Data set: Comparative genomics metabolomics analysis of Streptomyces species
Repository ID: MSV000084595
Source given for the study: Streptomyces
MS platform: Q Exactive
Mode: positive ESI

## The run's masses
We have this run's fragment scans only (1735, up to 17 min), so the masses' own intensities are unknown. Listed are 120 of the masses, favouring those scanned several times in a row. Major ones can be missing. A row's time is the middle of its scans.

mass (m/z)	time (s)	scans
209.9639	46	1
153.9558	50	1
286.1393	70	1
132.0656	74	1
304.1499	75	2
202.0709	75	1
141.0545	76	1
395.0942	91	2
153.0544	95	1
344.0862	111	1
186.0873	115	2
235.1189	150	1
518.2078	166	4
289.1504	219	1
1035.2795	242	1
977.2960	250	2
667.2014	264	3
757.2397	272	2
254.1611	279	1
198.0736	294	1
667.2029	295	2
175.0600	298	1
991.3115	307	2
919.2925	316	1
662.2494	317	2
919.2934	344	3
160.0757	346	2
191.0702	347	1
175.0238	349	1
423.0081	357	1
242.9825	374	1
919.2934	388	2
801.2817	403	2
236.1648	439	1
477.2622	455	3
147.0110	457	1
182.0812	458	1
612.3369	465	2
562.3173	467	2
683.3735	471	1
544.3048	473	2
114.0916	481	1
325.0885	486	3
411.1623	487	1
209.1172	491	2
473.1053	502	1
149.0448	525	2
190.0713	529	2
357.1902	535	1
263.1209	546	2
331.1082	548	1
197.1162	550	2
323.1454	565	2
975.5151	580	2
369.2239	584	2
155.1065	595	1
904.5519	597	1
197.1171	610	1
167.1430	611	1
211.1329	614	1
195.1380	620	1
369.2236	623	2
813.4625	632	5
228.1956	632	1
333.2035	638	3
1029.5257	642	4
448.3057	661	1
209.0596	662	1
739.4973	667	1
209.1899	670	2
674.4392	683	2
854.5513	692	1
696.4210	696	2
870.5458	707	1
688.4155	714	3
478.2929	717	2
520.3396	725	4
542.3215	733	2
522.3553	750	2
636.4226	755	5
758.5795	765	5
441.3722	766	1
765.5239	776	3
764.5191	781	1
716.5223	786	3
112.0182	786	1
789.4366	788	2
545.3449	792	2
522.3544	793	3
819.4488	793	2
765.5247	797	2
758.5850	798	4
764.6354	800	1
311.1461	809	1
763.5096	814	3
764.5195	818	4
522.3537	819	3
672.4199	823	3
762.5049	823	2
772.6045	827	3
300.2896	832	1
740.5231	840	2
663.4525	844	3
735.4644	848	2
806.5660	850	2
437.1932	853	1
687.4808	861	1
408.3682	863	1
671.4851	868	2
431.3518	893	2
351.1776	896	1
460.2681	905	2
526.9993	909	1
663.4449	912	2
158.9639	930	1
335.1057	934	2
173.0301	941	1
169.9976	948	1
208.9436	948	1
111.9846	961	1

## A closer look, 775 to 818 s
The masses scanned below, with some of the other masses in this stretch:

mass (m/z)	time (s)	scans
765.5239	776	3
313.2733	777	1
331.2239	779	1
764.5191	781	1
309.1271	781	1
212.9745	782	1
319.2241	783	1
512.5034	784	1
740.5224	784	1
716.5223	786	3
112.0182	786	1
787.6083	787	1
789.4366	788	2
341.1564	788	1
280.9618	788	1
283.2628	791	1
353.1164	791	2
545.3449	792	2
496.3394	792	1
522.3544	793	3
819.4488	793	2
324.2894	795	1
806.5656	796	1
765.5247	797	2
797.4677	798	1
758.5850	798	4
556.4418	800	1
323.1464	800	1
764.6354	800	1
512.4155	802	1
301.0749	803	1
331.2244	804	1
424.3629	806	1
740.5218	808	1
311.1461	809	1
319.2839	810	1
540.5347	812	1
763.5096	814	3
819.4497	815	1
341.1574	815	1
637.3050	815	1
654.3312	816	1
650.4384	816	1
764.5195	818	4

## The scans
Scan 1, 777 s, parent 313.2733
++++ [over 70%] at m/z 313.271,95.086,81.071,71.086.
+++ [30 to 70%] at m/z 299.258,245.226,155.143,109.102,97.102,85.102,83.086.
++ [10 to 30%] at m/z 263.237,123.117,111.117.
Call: Formula candidates: C19H37O3+ 0.83. If C19H37O3+: assigned product ions: 263.237 C18H31O+, 245.226 C18H29+, 155.143 C10H19O+, 123.117 C9H15+, 111.117 C8H15+, 109.102 C8H13+, 97.102 C7H13+, 95.086 C7H11+, 85.102 C6H13+, 83.086 C6H11+, 81.071 C6H9+, 71.086 C5H11+. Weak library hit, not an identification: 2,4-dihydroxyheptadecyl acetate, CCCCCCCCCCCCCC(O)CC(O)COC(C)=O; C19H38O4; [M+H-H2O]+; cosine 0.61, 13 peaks.

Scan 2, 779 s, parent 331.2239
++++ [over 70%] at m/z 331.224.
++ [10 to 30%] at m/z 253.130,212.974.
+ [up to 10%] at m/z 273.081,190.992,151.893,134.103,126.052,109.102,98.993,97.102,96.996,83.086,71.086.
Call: Composition C19H32NaO3+; not identified further. Another ion of the same compound would help confirm this.

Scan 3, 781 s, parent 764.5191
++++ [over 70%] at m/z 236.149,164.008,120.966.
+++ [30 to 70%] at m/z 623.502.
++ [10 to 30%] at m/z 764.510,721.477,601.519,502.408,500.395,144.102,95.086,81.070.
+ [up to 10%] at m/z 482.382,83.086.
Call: Composition C41H76NNaO8P+; not identified further. Class: Glycerophospholipids.
Fragment ions:
  m/z 81.070 C6H9+
  m/z 83.086 C6H11+
  m/z 95.086 C7H11+
  m/z 144.102 C7H14NO2+
  m/z 164.008 C2H8NNaO4P+
  m/z 236.149 C10H22NO5+
  m/z 482.382 C26H53NNaO5+
  m/z 601.519 C37H70NaO4+
  m/z 623.502 C39H68NaO4+

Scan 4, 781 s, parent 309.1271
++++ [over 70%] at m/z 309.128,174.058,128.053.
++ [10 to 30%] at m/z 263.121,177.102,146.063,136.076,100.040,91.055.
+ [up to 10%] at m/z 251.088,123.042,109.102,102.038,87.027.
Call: [M+H]+ of C15H20N2O3S, probably benzylpenilloic acid, CC1(C)SC(CNC(=O)Cc2ccccc2)NC1C(=O)O. Class: Carboxylic acids and derivatives.
Candidates for C15H20N2O3S [M+H]+, with the chance of each:
  benzylpenilloic acid, CC1(C)SC(CNC(=O)Cc2ccccc2)NC1C(=O)O: 0.77
  other: 0.23
Fragment ions:
  m/z 87.027 C4H7S+
  m/z 91.055 C7H7+ benzyl/tropylium
  m/z 100.040 C4H6NO2+
  m/z 102.038 C4H8NS+
  m/z 109.102 C8H13+
  m/z 128.053 C6H10NS+
  m/z 136.076 C8H10NO+
  m/z 146.063 C6H12NOS+
  m/z 174.058 C7H12NO2S+
  m/z 177.102 C10H13N2O+
  m/z 309.128 precursor

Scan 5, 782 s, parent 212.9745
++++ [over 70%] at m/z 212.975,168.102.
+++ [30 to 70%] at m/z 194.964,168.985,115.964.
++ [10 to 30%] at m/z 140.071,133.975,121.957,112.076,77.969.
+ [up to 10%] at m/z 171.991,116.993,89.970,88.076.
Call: Precursor loses H2O to 194.964, CO2 to 168.985. No formula scored well. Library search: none.

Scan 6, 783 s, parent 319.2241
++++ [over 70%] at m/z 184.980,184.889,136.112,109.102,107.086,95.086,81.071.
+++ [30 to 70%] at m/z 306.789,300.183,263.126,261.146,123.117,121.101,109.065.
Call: Composition C18H32NaO3+; not identified further. Another ion of the same compound would help confirm this.

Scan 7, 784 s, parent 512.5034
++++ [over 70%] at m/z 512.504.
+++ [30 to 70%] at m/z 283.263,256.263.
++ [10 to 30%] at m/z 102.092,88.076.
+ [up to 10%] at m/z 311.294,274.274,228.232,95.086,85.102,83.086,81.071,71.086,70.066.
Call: Composition C32H66NO3+; not identified further.
Fragment ions:
  m/z 70.066 C4H8N+
  m/z 71.086 C5H11+
  m/z 85.102 C6H13+
  m/z 88.076 C4H10NO+
  m/z 102.092 C5H12NO+
  m/z 256.263 C16H34NO+
  m/z 274.274 C16H36NO2+
  m/z 512.504 precursor

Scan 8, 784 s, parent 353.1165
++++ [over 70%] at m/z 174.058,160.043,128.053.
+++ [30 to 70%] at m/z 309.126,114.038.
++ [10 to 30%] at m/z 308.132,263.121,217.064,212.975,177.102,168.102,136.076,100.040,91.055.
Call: [M+H]+ of C16H20N2O5S; a weak lead is Benzylpenicilloic acid, CC1(C)SC(C(NC(=O)Cc2ccccc2)C(=O)O)NC1C(=O)O or something close to it. Class: Carboxylic acids and derivatives.
Candidates for C16H20N2O5S [M+H]+, with the chance of each:
  Benzylpenicilloic acid, CC1(C)SC(C(NC(=O)Cc2ccccc2)C(=O)O)NC1C(=O)O: 0.40
  CC1(C)C(C(=O)O)N2C(=O)C(NC(=O)Cc3ccccc3)C2[SH]1O: 0.07
  other: 0.53
Fragment ions:
  m/z 91.055 C7H7+
  m/z 100.040 C4H6NO2+
  m/z 114.038 C5H8NS+
  m/z 128.053 C6H10NS+
  m/z 136.076 C8H10NO+
  m/z 160.043 C6H10NO2S+
  m/z 168.102 C9H14NO2+
  m/z 174.058 C7H12NO2S+
  m/z 177.102 C10H13N2O+
  m/z 217.064 C8H13N2O3S+

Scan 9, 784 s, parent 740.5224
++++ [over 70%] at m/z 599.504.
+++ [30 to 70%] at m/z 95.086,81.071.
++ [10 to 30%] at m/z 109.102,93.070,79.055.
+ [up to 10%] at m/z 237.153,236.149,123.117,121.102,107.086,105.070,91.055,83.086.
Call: Level 3: PE 36:4 | C41H74NO8P | [M+H]+. Only the total of carbons and double bonds is known.
Fragment ions:
  m/z 79.055 C6H7+
  m/z 81.071 C6H9+
  m/z 83.086 C6H11+
  m/z 91.055 C7H7+
  m/z 93.070 C7H9+
  m/z 95.086 C7H11+
  m/z 105.070 C8H9+
  m/z 107.086 C8H11+
  m/z 109.102 C8H13+
  m/z 121.102 C9H13+
  m/z 123.117 C9H15+
  m/z 236.149 C10H22NO5+
  m/z 599.504 C39H67O4+

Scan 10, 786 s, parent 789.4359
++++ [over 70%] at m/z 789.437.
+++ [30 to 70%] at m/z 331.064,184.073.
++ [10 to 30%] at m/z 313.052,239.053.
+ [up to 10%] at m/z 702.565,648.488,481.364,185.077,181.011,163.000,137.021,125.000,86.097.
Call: Small ions: 86.097 C5H12N+. No formula scored well. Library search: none.

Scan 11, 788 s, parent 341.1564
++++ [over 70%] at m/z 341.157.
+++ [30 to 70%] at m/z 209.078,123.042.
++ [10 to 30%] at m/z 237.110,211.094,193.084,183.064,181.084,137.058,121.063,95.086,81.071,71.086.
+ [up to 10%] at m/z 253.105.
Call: Likely formula C15H26O7 ([M+Na]+, ion C15H26NaO7+).
Fragment ions:
  m/z 71.086 C5H11+
  m/z 81.071 C6H9+
  m/z 95.086 C7H11+
  m/z 121.063 C6H10NaO+
  m/z 123.042 C5H8NaO2+
  m/z 137.058 C6H10NaO2+
  m/z 181.084 C8H14NaO3+
  m/z 183.064 C7H12NaO4+
  m/z 193.084 C9H14NaO3+
  m/z 209.078 C9H14NaO4+
  m/z 211.094 C9H16NaO4+
  m/z 237.110 C11H18NaO4+
  m/z 253.105 C11H18NaO5+
  m/z 341.157 precursor

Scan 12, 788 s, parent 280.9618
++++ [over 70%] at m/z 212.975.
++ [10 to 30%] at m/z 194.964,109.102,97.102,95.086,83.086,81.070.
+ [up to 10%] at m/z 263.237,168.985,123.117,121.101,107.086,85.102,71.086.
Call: No formula scored well. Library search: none.

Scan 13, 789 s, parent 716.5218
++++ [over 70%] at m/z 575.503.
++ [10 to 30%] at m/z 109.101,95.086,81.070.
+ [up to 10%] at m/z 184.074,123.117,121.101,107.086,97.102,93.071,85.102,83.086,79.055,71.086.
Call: [M+H]+ of PE 34:2, C39H74NO8P (rule-based lipid annotation).
Fragment ions:
  m/z 71.086 C5H11+
  m/z 79.055 C6H7+
  m/z 81.070 C6H9+
  m/z 83.086 C6H11+
  m/z 85.102 C6H13+
  m/z 93.071 C7H9+
  m/z 95.086 C7H11+
  m/z 97.102 C7H13+
  m/z 109.101 C8H13+
  m/z 123.117 C9H15+

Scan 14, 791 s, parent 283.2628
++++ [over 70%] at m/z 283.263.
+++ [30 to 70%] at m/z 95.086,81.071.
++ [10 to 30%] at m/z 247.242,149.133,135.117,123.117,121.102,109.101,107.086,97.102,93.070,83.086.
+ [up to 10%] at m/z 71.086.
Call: C18H34O2, [M+H]+: FA 18:1 or an isomer (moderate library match). Double-bond position and branching are not determined. Compound class: fatty acid.
Fragment ions:
  m/z 71.086 C5H11+
  m/z 81.071 C6H9+
  m/z 83.086 C6H11+
  m/z 93.070 C7H9+
  m/z 95.086 C7H11+
  m/z 97.102 C7H13+
  m/z 107.086 C8H11+
  m/z 109.101 C8H13+
  m/z 121.102 C9H13+
  m/z 123.117 C9H15+
  m/z 135.117 C10H15+
  m/z 149.133 C11H17+
  m/z 283.263 precursor

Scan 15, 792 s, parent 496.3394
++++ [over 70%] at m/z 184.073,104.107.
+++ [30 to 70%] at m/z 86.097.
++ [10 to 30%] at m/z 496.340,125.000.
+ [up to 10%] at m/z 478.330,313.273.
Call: Fragments are those of a lysophosphatidylcholine. Mass fits LPC 16:0, C24H50NO7P, as [M+H]+.
Fragment ions:
  m/z 86.097 C5H12N+
  m/z 104.107 C5H14NO+
  m/z 125.000 C2H6O4P+
  m/z 184.073 C5H15NO4P+
  m/z 478.330 C24H49NO6P+
  m/z 496.340 precursor

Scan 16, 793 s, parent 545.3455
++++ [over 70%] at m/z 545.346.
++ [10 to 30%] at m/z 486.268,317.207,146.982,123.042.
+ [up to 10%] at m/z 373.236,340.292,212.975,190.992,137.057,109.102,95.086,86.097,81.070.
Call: Small ions: 109.102 C8H13+, 95.086 C7H11+, 86.097 C5H12N+, 81.070 C6H9+. No formula scored well. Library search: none.

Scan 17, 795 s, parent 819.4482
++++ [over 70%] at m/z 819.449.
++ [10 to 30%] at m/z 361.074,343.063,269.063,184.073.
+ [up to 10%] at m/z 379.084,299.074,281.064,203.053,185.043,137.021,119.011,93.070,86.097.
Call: Small ions: 93.070 C7H9+, 86.097 C5H12N+. No formula scored well. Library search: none.

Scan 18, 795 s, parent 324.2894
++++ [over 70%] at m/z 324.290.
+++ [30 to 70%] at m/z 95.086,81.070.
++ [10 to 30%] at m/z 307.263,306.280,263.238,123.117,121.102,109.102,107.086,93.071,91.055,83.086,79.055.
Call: Likely formula C20H37NO2 ([M+H]+, ion C20H38NO2+).
Fragment ions:
  m/z 79.055 C6H7+
  m/z 81.070 C6H9+
  m/z 83.086 C6H11+
  m/z 91.055 C7H7+
  m/z 93.071 C7H9+
  m/z 95.086 C7H11+
  m/z 107.086 C8H11+
  m/z 109.102 C8H13+
  m/z 121.102 C9H13+
  m/z 123.117 C9H15+
  m/z 263.238 C18H31O+
  m/z 306.280 C20H36NO+
  m/z 307.263 C20H35O2+
  m/z 324.290 precursor

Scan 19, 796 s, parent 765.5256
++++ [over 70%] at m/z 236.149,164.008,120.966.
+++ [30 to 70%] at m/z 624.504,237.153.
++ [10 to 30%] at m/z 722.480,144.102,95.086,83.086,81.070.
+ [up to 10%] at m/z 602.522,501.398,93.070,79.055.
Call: Small ions: 144.102 C7H14NO2+, 95.086 C7H11+, 93.070 C7H9+, 83.086 C6H11+, 81.070 C6H9+, 79.055 C6H7+. No formula scored well. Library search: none.

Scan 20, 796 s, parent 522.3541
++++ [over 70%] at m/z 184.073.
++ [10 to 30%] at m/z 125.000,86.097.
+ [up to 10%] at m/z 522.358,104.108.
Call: [M+H]+ of LPC 18:1, C26H52NO7P (rule-based lipid annotation).
Fragment ions:
  m/z 86.097 C5H12N+
  m/z 125.000 C2H6O4P+
  m/z 184.073 C5H15NO4P+
  m/z 522.358 precursor

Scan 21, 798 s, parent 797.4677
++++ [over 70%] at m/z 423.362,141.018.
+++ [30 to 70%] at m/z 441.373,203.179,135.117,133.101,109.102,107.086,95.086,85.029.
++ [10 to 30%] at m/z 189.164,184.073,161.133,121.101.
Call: [M+H]+ of C42H68O14; a weak lead is Soyasaponin III, CC1(C)CC(O)C2(C)CCC3(C)C(=CCC4C5(C)CCC(OC6OC(C(=O)O)C(O)C(O)C6OC6OC(CO)C(O)C(O)C6O)C(C)(CO)C5CCC43C)C2C1 or something close to it.
Candidates for C42H68O14 [M+H]+, with the chance of each:
  Soyasaponin III, CC1(C)CC(O)C2(C)CCC3(C)C(=CCC4C5(C)CCC(OC6OC(C(=O)O)C(O)C(O)C6OC6OC(CO)C(O)C(O)C6O)C(C)(CO)C5CCC43C)C2C1: 0.29
  other: 0.71
Fragment ions:
  m/z 85.029 C4H5O2+
  m/z 95.086 C7H11+
  m/z 107.086 C8H11+
  m/z 109.102 C8H13+
  m/z 121.101 C9H13+
  m/z 133.101 C10H13+
  m/z 135.117 C10H15+
  m/z 141.018 C6H5O4+
  m/z 161.133 C12H17+
  m/z 189.164 C14H21+
  m/z 203.179 C15H23+
  m/z 423.362 C30H47O+
  m/z 441.373 C30H49O2+

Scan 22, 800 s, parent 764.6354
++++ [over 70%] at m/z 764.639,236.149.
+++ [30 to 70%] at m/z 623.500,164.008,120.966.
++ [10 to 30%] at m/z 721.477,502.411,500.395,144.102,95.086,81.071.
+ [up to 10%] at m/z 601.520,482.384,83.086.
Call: Small ions: 95.086 C7H11+, 83.086 C6H11+, 81.071 C6H9+. No formula scored well. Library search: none.

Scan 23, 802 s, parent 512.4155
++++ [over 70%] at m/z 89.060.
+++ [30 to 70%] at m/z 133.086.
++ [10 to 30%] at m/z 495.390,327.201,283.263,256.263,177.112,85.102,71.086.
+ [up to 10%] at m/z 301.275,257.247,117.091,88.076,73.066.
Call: Tentative composition C26H58NO8+. Class: Organooxygen compounds.
Fragment ions:
  m/z 71.086 C5H11+
  m/z 73.066 C4H9O+
  m/z 85.102 C6H13+
  m/z 89.060 C4H9O2+
  m/z 117.091 C6H13O2+
  m/z 133.086 C6H13O3+
  m/z 177.112 C8H17O4+
  m/z 256.263 C16H34NO+
  m/z 495.390 C26H55O8+

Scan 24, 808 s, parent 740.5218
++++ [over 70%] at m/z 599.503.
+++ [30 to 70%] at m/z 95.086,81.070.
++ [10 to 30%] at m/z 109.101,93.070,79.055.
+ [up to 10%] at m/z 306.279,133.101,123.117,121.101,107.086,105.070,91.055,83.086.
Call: phosphatidylethanolamine; PE 36:4; C41H74NO8P; [M+H]+.
Fragment ions:
  m/z 79.055 C6H7+
  m/z 81.070 C6H9+
  m/z 83.086 C6H11+
  m/z 91.055 C7H7+
  m/z 93.070 C7H9+
  m/z 95.086 C7H11+
  m/z 105.070 C8H9+
  m/z 107.086 C8H11+
  m/z 109.101 C8H13+
  m/z 121.101 C9H13+
  m/z 123.117 C9H15+
  m/z 133.101 C10H13+
  m/z 306.279 C20H36NO+

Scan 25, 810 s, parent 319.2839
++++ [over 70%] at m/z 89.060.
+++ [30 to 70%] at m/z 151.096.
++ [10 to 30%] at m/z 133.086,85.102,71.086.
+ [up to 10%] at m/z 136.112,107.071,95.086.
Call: Triethylene Glycol Monododecyl Ether, C18H38O4, [M+H]+, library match (level 2). SMILES CCCCCCCCCCCCOCCOCCOCCO Chain isomers are possible.
Fragment ions:
  m/z 71.086 C5H11+
  m/z 85.102 C6H13+
  m/z 107.071 C4H11O3+
  m/z 151.096 C6H15O4+

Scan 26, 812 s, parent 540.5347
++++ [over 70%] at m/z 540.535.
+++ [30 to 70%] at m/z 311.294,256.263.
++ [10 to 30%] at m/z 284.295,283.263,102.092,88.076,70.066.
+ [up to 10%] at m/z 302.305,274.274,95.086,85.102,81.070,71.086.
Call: Composition C34H70NO3+; not identified further.

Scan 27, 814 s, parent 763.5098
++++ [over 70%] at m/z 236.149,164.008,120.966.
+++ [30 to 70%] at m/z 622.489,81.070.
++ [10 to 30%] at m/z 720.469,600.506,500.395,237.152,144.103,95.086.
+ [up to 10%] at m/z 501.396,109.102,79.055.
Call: Tentative composition C41H74NNaO8P+. What was isolated is the M+1 isotope of that ion.

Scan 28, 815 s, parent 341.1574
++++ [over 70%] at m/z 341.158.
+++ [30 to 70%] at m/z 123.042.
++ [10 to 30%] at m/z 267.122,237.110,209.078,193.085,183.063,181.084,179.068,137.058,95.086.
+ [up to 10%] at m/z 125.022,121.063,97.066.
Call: Likely formula C15H26O7 ([M+Na]+, ion C15H26NaO7+).
Fragment ions:
  m/z 95.086 C7H11+
  m/z 97.066 C6H9O+
  m/z 121.063 C6H10NaO+
  m/z 123.042 C5H8NaO2+
  m/z 125.022 C4H6NaO3+
  m/z 137.058 C6H10NaO2+
  m/z 179.068 C8H12NaO3+
  m/z 181.084 C8H14NaO3+
  m/z 183.063 C7H12NaO4+
  m/z 193.085 C9H14NaO3+
  m/z 209.078 C9H14NaO4+
  m/z 237.110 C11H18NaO4+
  m/z 267.122 C12H20NaO5+
  m/z 341.158 precursor

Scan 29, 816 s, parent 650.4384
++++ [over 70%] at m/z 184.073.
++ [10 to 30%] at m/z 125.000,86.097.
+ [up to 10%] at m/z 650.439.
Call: Probably PC 25:1;O, C33H65NO9P, as [M]+.
Fragment ions:
  m/z 86.097 C5H12N+
  m/z 125.000 C2H6O4P+
  m/z 184.073 C5H15NO4P+
  m/z 650.439 precursor

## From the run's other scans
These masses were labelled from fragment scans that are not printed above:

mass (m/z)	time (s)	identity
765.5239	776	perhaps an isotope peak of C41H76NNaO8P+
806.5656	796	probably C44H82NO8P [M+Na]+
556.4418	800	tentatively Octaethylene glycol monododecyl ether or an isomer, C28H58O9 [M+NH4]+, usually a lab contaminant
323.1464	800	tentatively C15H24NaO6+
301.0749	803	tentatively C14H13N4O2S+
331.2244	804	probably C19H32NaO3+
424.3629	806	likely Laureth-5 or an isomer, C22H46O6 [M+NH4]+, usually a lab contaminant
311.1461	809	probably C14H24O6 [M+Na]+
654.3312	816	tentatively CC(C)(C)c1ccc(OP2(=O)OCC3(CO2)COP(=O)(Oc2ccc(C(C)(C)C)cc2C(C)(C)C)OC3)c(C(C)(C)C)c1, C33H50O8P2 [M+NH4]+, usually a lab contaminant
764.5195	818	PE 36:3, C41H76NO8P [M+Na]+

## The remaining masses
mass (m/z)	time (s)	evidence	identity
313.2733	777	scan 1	unlabelled
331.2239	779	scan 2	probably C19H32NaO3+
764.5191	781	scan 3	C41H76NNaO8P+
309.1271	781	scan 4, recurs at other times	likely benzylpenilloic acid, C15H20N2O3S [M+H]+ (perhaps background, or a peak's tail)
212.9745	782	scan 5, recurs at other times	unlabelled (perhaps background, or a peak's tail)
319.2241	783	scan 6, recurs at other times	probably C18H32NaO3+ (perhaps background, or a peak's tail)
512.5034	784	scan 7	C32H66NO3+
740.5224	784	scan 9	PE 36:4, C41H74NO8P [M+H]+
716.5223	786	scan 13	PE 34:2, C39H74NO8P [M+H]+
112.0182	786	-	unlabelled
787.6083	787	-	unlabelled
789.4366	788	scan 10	unlabelled
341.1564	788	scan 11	probably C15H26O7 [M+Na]+
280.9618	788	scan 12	unlabelled
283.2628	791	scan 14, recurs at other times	tentatively FA 18:1 or an isomer, C18H34O2 [M+H]+ (perhaps background, or a peak's tail)
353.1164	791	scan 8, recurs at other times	tentatively Benzylpenicilloic acid or an isomer, C16H20N2O5S [M+H]+ (perhaps background, or a peak's tail)
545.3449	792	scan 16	unlabelled
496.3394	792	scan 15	LPC 16:0, C24H50NO7P [M+H]+
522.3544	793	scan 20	LPC 18:1, C26H52NO7P [M+H]+
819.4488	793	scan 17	unlabelled
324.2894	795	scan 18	probably C20H37NO2 [M+H]+
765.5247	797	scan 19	unlabelled
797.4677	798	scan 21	tentatively Soyasaponin III or an isomer, C42H68O14 [M+H]+
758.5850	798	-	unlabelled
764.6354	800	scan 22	unlabelled
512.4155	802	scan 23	tentatively C26H58NO8+
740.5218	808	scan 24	PE 36:4, C41H74NO8P [M+H]+
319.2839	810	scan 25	putatively Triethylene Glycol Monododecyl Ether or an isomer, C18H38O4 [M+H]+, usually a lab contaminant
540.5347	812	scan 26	probably C34H70NO3+
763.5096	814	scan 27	perhaps an isotope peak of C41H74NNaO8P+
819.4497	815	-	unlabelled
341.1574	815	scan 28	probably C15H26O7 [M+Na]+
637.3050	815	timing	probably [M+H]+ of the molecule that gives 654.3312 (C33H50O8P2), usually a lab contaminant
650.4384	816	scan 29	likely PC 25:1;O, C33H65NO9P [M]+

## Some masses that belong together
- At 816 s, 2 masses probably come from one molecule, tentatively CC(C)(C)c1ccc(OP2(=O)OCC3(CO2)COP(=O)(Oc2ccc(C(C)(C)C)cc2C(C)(C)C)OC3)c(C(C)(C)C)c1 (C33H50O8P2), usually a lab contaminant: 654.3312 [M+NH4]+ and 637.3050 [M+H]+.